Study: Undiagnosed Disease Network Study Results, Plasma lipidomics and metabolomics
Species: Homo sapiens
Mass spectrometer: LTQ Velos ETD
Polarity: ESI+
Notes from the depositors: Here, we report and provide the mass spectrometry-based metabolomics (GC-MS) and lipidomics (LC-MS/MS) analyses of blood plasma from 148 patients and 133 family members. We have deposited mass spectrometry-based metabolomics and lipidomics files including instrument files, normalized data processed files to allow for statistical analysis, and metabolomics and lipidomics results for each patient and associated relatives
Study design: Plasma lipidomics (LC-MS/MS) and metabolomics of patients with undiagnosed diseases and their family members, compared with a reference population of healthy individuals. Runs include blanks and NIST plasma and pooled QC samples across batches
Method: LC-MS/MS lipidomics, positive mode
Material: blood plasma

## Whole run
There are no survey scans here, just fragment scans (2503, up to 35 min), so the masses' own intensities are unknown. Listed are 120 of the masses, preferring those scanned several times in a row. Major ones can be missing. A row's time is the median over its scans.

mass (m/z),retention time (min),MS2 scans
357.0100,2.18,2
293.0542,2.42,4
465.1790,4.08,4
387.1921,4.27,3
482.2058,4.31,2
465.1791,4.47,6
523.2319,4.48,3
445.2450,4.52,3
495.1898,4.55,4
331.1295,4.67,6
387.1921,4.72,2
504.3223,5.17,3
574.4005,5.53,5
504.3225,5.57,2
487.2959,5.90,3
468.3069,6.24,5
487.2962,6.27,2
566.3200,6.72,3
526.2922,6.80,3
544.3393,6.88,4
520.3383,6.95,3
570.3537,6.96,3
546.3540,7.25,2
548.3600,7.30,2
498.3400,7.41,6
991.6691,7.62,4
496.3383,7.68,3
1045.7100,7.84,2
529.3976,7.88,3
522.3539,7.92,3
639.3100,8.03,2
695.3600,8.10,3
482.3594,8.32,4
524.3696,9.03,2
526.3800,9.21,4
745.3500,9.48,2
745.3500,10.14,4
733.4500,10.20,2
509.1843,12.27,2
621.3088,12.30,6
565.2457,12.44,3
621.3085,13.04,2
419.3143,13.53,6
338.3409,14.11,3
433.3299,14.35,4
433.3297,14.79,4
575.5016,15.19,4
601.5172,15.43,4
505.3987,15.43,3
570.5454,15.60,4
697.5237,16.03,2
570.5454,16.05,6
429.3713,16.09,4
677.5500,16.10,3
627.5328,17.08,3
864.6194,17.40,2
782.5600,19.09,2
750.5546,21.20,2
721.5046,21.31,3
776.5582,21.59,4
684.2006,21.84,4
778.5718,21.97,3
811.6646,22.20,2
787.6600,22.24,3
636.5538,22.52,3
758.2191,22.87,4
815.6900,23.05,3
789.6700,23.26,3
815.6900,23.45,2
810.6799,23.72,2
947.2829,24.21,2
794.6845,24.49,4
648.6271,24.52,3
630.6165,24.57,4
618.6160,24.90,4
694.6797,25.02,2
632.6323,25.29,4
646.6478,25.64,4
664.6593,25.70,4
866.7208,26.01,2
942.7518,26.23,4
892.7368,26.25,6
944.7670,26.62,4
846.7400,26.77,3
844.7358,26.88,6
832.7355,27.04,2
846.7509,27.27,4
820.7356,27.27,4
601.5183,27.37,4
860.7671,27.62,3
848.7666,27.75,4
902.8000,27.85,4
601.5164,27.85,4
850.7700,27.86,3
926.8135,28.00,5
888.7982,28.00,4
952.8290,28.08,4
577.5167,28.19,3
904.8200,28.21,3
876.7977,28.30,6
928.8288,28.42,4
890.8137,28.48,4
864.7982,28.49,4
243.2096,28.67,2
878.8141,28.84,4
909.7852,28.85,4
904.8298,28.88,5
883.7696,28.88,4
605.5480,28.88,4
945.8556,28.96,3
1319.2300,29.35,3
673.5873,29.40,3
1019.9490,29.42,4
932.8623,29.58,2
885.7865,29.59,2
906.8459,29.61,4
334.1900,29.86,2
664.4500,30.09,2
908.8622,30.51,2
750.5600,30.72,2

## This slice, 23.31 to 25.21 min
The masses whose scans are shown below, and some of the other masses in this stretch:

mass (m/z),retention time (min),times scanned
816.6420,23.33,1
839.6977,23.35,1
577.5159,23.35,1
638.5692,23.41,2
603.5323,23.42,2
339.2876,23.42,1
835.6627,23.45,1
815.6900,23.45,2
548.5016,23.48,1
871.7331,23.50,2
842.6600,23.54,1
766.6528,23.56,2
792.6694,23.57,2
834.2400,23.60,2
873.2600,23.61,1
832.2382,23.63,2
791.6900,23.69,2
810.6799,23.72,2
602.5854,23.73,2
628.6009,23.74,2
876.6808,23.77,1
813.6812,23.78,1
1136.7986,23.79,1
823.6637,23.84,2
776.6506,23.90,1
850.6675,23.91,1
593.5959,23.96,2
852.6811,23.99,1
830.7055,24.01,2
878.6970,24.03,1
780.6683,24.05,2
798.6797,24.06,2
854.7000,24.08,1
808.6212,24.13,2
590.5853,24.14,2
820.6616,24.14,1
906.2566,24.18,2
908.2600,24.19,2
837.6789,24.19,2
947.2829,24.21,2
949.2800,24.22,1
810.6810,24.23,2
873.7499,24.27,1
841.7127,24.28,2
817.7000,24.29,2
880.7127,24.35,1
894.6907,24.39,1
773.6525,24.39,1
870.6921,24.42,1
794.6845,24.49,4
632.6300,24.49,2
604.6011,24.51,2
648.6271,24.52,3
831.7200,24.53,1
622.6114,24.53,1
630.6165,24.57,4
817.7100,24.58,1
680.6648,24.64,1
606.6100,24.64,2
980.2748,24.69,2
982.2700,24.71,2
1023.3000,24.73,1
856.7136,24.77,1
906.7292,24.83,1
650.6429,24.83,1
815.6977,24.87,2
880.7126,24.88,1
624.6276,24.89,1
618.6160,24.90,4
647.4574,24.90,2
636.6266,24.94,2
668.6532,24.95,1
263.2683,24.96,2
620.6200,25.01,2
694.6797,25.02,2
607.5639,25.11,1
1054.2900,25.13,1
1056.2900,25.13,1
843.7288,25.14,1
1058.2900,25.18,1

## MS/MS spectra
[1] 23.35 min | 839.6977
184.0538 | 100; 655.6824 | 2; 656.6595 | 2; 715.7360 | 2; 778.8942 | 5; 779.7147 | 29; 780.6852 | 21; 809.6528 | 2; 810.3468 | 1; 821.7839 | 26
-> Tentative composition C49H96N2O6P+. A better scan would help confirm this.

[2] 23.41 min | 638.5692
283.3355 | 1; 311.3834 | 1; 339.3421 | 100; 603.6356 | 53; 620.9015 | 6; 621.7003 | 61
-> The ion is C39H76NO5+. A better scan would help confirm this. Much of the strong signal is not assigned to this ion.

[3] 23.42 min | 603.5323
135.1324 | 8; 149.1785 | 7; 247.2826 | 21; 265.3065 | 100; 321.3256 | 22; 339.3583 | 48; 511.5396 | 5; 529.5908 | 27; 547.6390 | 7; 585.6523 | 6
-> Tentative composition C39H71O4+. A better scan would help confirm this.

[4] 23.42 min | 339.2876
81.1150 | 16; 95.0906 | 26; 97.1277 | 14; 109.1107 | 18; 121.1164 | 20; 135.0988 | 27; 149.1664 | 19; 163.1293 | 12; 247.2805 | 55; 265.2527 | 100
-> Likely formula C21H38O3 ([M+H]+, ion C21H39O3+).

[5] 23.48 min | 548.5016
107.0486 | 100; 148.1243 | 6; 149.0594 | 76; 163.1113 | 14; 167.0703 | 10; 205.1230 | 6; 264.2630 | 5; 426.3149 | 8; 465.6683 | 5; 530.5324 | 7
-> Likely Irganox 1076, CCCCCCCCCCCCCCCCCCOC(=O)CCc1cc(C(C)(C)C)c(O)c(C(C)(C)C)c1 or a close isomer (C35H62O3, [M+NH4]+). Estimated probability 0.78.
Peak assignments:
- m/z 107.0486 C7H7O+
- m/z 149.0594 C9H9O2+
- m/z 163.1113 C11H15O+
- m/z 167.0703 C9H11O3+
Candidates for C35H62O3 [M+NH4]+, with the chance of each:
- Irganox 1076, CCCCCCCCCCCCCCCCCCOC(=O)CCc1cc(C(C)(C)C)c(O)c(C(C)(C)C)c1: 39%
- docosyl 3-(3-tert-butyl-4-hydroxyphenyl)propanoate, CCCCCCCCCCCCCCCCCCCCCCOC(=O)CCc1ccc(O)c(C(C)(C)C)c1: 13%
- hexacosyl 3-(4-hydroxyphenyl)propanoate, CCCCCCCCCCCCCCCCCCCCCCCCCCOC(=O)CCc1ccc(O)cc1: 7%
- CCCCCCCCCCCCCCC(CCC)OC(=O)CCc1cc(C(C)(C)C)c(O)c(C(C)(C)C)c1: 4%
- CCCCCCCCCCCC(CCCCCC)OC(=O)CCc1cc(C(C)(C)C)c(O)c(C(C)(C)C)c1: 4%
- other: 33%

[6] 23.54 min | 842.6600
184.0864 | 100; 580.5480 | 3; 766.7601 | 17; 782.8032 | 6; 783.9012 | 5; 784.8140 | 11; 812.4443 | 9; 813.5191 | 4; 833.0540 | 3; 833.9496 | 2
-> The ion is C48H93NO8P+. Estimated probability 0.98. Likely class: Glycerophospholipids. A better scan would help confirm this.

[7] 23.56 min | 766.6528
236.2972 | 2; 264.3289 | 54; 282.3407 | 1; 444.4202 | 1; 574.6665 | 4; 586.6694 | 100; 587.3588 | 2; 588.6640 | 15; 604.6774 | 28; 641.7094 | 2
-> The ion is C46H88NO7+. A better scan would help confirm this. Much of the strong signal is not assigned to this ion.

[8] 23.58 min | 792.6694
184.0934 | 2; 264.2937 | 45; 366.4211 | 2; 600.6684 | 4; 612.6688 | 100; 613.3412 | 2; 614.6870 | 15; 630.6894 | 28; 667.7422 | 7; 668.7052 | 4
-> The ion is C48H90NO7+. A better scan would help confirm this.

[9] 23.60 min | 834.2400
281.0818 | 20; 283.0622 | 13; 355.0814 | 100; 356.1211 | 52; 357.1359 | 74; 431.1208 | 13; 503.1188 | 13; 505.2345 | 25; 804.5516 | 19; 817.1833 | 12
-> Reads as siloxane background ion. A better scan would help confirm this. Estimated probability 0.85.

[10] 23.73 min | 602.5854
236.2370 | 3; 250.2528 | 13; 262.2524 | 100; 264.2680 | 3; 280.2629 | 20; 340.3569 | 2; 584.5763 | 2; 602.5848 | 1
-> The ion is C40H76NO2+. Estimated probability 1.00. Likely class: Fatty Acyls.
Peak assignments:
- m/z 250.2528 C17H32N+
- m/z 262.2524 C18H32N+
- m/z 280.2629 C18H34NO+
- m/z 602.5848 C40H76NO2+ precursor

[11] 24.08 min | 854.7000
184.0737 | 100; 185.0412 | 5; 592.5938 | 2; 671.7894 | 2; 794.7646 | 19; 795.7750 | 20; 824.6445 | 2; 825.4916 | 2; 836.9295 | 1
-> ether phosphatidylcholine; PC O-42:3; C50H96NO7P; [M+H]+.
Peak assignments:
- m/z 184.0737 C5H15NO4P+

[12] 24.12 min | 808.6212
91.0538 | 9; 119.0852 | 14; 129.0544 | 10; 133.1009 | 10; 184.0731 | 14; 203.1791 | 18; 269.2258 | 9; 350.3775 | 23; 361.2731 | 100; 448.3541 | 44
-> The ion is C47H87NO7P+. Estimated probability 0.99. Likely class: Glycerophospholipids.
Peak assignments:
- m/z 91.0538 C7H7+
- m/z 119.0852 C9H11+
- m/z 129.0544 C6H9O3+
- m/z 133.1009 C10H13+
- m/z 184.0731 C5H15NO4P+
- m/z 203.1791 C15H23+
- m/z 269.2258 C20H29+
- m/z 350.3775 C24H48N+
- m/z 361.2731 C23H37O3+
- m/z 448.3541 C24H51NO4P+

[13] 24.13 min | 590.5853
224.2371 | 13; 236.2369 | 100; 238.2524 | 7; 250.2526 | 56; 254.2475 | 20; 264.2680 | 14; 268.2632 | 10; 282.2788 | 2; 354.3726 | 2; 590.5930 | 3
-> The ion is C39H76NO2+. Estimated probability 0.99. Likely class: Sphingolipids.
Peak assignments:
- m/z 224.2371 C15H30N+
- m/z 236.2369 C16H30N+
- m/z 238.2524 C16H32N+
- m/z 250.2526 C17H32N+
- m/z 254.2475 C16H32NO+
- m/z 264.2680 C18H34N+
- m/z 268.2632 C17H34NO+

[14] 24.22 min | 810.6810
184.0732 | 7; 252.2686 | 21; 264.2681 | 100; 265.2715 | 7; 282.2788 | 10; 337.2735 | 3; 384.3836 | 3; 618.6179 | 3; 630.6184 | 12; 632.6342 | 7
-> Level 3: HexCer 18:1;O2/24:1 | C48H91NO8 | [M+H]+.
Peak assignments:
- m/z 252.2686 C17H34N+
- m/z 264.2681 C18H34N+
- m/z 282.2788 C18H36NO+
- m/z 630.6184 C42H80NO2+
- m/z 632.6342 C42H82NO2+

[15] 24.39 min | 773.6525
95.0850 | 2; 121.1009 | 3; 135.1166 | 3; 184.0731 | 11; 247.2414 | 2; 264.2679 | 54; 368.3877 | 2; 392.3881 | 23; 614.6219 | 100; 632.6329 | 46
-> The ion is C44H90N2O6P+. Estimated probability 1.00.
Peak assignments:
- m/z 184.0731 C5H15NO4P+
- m/z 264.2679 C18H34N+
- m/z 392.3881 C26H50NO+
- m/z 614.6219 C42H80NO+
- m/z 632.6329 C42H82NO2+

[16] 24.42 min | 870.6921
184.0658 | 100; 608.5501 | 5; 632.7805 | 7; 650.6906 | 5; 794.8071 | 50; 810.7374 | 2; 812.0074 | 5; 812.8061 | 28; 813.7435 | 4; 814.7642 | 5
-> Tentative composition C50H97NO8P+.

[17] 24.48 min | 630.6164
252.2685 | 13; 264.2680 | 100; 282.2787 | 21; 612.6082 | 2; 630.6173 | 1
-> A weak lead: Cer 42:2;O2, C42H81NO3, [M+H-H2O]+. Estimated probability 0.67.
Peak assignments:
- m/z 252.2685 C17H34N+
- m/z 264.2680 C18H34N+
- m/z 282.2787 C18H36NO+
- m/z 630.6173 C42H80NO2+ precursor

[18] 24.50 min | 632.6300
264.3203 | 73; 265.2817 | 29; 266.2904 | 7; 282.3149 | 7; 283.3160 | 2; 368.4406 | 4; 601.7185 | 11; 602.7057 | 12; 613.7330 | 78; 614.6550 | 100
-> The ion is C42H82NO2+. A better scan would help confirm this. Much of the strong signal is not assigned to this ion.

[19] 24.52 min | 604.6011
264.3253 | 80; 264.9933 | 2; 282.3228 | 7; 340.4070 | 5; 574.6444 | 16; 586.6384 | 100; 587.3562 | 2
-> The ion is C40H78NO2+. A better scan would help confirm this. Much of the strong signal is not assigned to this ion.

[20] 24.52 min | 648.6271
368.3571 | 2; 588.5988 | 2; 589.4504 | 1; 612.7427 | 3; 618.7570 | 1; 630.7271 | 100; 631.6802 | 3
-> Comes out with scan 17, and the two masses fit one molecule, C42H81NO3, as [M+H-H2O]+ there and [M+H]+ here. The ion is then C42H82NO3+.

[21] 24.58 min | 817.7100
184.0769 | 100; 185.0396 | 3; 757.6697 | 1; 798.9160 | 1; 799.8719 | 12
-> Tentative composition C47H98N2O6P+. A better scan would help confirm this.

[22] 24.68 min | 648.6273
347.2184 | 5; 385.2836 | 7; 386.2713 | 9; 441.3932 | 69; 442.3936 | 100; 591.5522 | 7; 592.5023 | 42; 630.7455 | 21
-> Elutes with scan 17, and the two masses fit one molecule, C42H81NO3, as [M+H-H2O]+ there and [M+H]+ here. So this ion is probably C42H82NO3+.

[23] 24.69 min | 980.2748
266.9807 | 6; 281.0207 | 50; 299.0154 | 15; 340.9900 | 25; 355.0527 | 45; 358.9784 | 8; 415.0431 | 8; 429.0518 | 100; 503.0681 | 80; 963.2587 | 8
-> Reads as siloxane background ion. A better scan would help confirm this. Estimated probability 0.93.

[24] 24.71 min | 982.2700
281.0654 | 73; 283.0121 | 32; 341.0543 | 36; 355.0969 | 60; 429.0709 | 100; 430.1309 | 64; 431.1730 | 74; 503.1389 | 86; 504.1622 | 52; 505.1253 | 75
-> Reads as siloxane background ion. A better scan would help confirm this. Estimated probability 0.93.

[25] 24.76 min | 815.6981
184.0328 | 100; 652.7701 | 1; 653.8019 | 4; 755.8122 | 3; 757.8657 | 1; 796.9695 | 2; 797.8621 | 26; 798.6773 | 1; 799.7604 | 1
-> Tentative composition C47H96N2O6P+.

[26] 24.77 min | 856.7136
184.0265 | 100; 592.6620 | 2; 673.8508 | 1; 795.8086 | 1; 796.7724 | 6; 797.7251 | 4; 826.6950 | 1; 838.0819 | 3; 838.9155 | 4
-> The ion is C50H99NO7P+. A better scan would help confirm this. Much of the strong signal is not assigned to this ion.

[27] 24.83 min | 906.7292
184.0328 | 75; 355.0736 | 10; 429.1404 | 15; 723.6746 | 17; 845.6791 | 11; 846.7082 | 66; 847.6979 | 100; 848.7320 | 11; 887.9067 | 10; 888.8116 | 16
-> Tentative composition C54H101NO7P+. A better scan would help confirm this.

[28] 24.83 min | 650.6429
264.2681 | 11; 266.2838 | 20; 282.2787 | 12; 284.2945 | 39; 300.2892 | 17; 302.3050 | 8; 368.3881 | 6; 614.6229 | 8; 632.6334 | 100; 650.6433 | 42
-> A weak lead: Cer 42:1;O2, C42H83NO3, [M+H]+. Estimated probability 0.66.
Peak assignments:
- m/z 264.2681 C18H34N+
- m/z 266.2838 C18H36N+
- m/z 282.2787 C18H36NO+
- m/z 284.2945 C18H38NO+
- m/z 300.2892 C18H38NO2+
- m/z 302.3050 C18H40NO2+
- m/z 368.3881 C24H50NO+
- m/z 614.6229 C42H80NO+ (loss of 2 H2O)
- m/z 632.6334 C42H82NO2+ (loss of H2O)
- m/z 650.6433 C42H84NO3+ precursor

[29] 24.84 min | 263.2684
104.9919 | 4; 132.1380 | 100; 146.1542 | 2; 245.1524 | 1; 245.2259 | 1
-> Tentative composition C14H35N2O2+. Estimated probability 0.74.
Peak assignments:
- m/z 132.1380 C7H18NO+

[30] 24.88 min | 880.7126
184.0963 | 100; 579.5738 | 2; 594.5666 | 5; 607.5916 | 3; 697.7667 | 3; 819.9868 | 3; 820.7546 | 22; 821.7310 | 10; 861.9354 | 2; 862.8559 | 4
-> A weak lead: PC O-44:4, C52H98NO7P, [M+H]+. A better scan would help confirm this. Estimated probability 0.68.
Peak assignments:
- m/z 184.0963 C9H14NO3+

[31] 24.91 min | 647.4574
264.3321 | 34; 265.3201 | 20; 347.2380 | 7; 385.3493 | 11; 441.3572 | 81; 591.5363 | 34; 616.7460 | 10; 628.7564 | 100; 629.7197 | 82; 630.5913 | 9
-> Tentative composition C42H64O3P+. A better scan would help confirm this.

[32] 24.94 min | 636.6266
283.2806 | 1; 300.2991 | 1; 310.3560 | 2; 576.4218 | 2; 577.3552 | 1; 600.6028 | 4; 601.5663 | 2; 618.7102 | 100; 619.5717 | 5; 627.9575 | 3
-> The ion is C41H82NO3+. A better scan would help confirm this. Much of the strong signal is not assigned to this ion.

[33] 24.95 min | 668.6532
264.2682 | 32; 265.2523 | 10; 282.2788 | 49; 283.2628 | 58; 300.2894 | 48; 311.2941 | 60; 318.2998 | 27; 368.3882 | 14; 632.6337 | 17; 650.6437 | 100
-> Probably Cer 42:0;O3, C42H85NO4, as [M+H]+. Estimated probability 0.75.
Peak assignments:
- m/z 264.2682 C18H34N+
- m/z 265.2523 C18H33O+
- m/z 282.2788 C18H36NO+
- m/z 283.2628 C18H35O2+
- m/z 300.2894 C18H38NO2+
- m/z 311.2941 C20H39O2+
- m/z 318.2998 C18H40NO3+
- m/z 368.3882 C24H50NO+
- m/z 632.6337 C42H82NO2+ (loss of 2 H2O)
- m/z 650.6437 C42H84NO3+ (loss of H2O)

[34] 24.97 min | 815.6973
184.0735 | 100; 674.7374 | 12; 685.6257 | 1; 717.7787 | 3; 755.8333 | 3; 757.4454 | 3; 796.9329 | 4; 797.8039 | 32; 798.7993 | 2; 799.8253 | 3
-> Level 3: SM 42:1;O2 | C47H95N2O6P | [M+H]+.
Peak assignments:
- m/z 184.0735 C5H15NO4P+

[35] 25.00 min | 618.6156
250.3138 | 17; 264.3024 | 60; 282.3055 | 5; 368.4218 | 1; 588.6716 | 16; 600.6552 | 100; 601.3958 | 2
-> The ion is C41H80NO2+. A better scan would help confirm this. Much of the strong signal is not assigned to this ion.

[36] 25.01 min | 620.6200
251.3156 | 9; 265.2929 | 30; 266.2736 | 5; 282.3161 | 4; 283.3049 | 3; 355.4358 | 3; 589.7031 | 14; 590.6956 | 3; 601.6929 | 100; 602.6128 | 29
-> Reads as inorganic or metal-containing ion. A better scan would help confirm this. Estimated probability 0.78.

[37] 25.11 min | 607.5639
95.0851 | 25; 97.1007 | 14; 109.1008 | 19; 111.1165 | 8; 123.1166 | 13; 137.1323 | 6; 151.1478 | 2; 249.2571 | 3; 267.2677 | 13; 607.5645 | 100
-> The ion is C39H75O4+. Estimated probability 1.00. Likely class: Glycerolipids.
Peak assignments:
- m/z 95.0851 C7H11+
- m/z 97.1007 C7H13+
- m/z 109.1008 C8H13+
- m/z 111.1165 C8H15+
- m/z 123.1166 C9H15+
- m/z 137.1323 C10H17+
- m/z 151.1478 C11H19+
- m/z 249.2571 C18H33+
- m/z 267.2677 C18H35O+
- m/z 607.5645 C39H75O4+ precursor

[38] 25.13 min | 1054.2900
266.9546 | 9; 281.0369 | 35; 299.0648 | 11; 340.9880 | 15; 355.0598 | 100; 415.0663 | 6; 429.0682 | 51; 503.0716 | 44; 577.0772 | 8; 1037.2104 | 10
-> Reads as siloxane background ion. A better scan would help confirm this. Estimated probability 0.93.

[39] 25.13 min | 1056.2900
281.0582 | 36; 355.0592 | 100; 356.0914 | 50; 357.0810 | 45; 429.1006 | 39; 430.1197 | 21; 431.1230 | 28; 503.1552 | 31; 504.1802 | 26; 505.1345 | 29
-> Reads as siloxane background ion. A better scan would help confirm this. Estimated probability 0.93.

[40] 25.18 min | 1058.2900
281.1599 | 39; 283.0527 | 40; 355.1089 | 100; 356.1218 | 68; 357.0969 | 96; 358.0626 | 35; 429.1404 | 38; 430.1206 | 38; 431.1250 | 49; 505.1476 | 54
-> Reads as siloxane background ion. A better scan would help confirm this. Estimated probability 0.93.

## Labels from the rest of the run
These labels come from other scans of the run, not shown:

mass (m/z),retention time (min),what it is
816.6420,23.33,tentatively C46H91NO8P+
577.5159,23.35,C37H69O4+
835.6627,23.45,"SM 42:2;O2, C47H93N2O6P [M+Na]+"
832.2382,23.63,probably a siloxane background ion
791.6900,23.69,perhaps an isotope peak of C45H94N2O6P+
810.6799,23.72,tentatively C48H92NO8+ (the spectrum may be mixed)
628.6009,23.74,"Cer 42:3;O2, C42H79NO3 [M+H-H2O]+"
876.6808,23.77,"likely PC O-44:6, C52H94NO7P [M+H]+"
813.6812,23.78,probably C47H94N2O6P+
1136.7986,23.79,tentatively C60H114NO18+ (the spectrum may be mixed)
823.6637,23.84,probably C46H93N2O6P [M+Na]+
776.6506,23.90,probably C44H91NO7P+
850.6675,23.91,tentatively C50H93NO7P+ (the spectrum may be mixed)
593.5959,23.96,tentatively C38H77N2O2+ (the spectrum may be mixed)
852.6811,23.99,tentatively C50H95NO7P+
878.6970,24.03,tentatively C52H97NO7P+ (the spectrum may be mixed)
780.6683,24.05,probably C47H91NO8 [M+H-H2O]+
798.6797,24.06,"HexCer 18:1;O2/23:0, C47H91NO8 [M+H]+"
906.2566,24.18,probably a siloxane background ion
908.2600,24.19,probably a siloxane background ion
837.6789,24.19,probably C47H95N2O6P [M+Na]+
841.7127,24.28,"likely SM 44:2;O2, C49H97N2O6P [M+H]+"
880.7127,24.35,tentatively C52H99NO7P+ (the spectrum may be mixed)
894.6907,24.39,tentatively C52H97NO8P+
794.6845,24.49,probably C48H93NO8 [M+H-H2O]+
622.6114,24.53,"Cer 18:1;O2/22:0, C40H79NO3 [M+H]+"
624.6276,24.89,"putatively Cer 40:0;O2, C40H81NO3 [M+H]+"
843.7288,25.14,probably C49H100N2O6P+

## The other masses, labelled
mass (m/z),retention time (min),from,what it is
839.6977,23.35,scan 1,tentatively C49H96N2O6P+
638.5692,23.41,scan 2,probably C39H76NO5+ (the spectrum may be mixed)
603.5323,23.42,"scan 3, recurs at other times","tentatively C39H71O4+ (perhaps background, or a peak's tail)"
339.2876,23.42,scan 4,probably C21H38O3 [M+H]+
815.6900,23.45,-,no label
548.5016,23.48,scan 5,"likely Irganox 1076 or an isomer, C35H62O3 [M+NH4]+, usually a lab contaminant"
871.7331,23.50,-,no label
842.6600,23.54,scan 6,probably C48H93NO8P+
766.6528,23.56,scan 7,probably C46H88NO7+ (the spectrum may be mixed)
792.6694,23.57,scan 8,probably C48H90NO7+
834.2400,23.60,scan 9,probably a siloxane background ion
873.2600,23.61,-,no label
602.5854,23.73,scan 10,C40H76NO2+
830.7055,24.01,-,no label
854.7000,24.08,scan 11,"PC O-42:3, C50H96NO7P [M+H]+"
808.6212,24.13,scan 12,C47H87NO7P+
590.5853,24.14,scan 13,C39H76NO2+
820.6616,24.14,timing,probably [M+Na]+ of the molecule that gives 798.6797 (HexCer 18:1;O2/23:0)
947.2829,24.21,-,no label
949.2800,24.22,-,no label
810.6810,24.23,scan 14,"HexCer 18:1;O2/24:1, C48H91NO8 [M+H]+"
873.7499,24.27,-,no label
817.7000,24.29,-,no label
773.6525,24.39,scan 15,C44H90N2O6P+
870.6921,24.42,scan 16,tentatively C50H97NO8P+
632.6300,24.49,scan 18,probably C42H82NO2+ (the spectrum may be mixed)
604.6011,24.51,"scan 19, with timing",probably [M+H-H2O]+ of the molecule that gives 622.6114 (Cer 18:1;O2/22:0)
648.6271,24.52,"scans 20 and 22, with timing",probably [M+H]+ of the molecule that gives 630.6165 (tentatively Cer 42:2;O2)
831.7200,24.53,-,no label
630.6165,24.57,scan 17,"tentatively Cer 42:2;O2, C42H81NO3 [M+H-H2O]+"
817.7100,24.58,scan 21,tentatively C47H98N2O6P+
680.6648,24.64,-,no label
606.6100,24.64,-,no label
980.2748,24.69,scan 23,probably a siloxane background ion
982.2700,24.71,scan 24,probably a siloxane background ion
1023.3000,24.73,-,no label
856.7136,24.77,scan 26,probably C50H99NO7P+ (the spectrum may be mixed)
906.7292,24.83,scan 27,tentatively C54H101NO7P+
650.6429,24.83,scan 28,"tentatively Cer 42:1;O2, C42H83NO3 [M+H]+"
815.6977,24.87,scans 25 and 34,"SM 42:1;O2, C47H95N2O6P [M+H]+"
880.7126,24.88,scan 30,"tentatively PC O-44:4, C52H98NO7P [M+H]+"
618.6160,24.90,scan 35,probably C41H80NO2+ (the spectrum may be mixed)
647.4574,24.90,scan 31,tentatively C42H64O3P+
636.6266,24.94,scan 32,probably C41H82NO3+ (the spectrum may be mixed)
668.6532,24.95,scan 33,"likely Cer 42:0;O3, C42H85NO4 [M+H]+"
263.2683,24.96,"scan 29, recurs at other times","tentatively C14H35N2O2+ (perhaps background, or a peak's tail)"
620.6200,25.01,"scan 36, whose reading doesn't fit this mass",no label
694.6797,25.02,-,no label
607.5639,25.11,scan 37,C39H75O4+
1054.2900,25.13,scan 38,probably a siloxane background ion
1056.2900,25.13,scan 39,probably a siloxane background ion
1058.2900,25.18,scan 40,probably a siloxane background ion

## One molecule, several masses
- At 24.06 min, 2 masses probably come from one molecule, HexCer 18:1;O2/23:0 (C47H91NO8): 798.6797 [M+H]+ and 820.6616 [M+Na]+.
- At 24.53 min, 2 masses probably come from one molecule, Cer 18:1;O2/22:0 (C40H79NO3): 622.6114 [M+H]+ and 604.6011 [M+H-H2O]+.
- At 24.57 min, 2 masses probably come from one molecule, tentatively Cer 42:2;O2 (C42H81NO3): 630.6165 [M+H-H2O]+ and 648.6271 [M+H]+.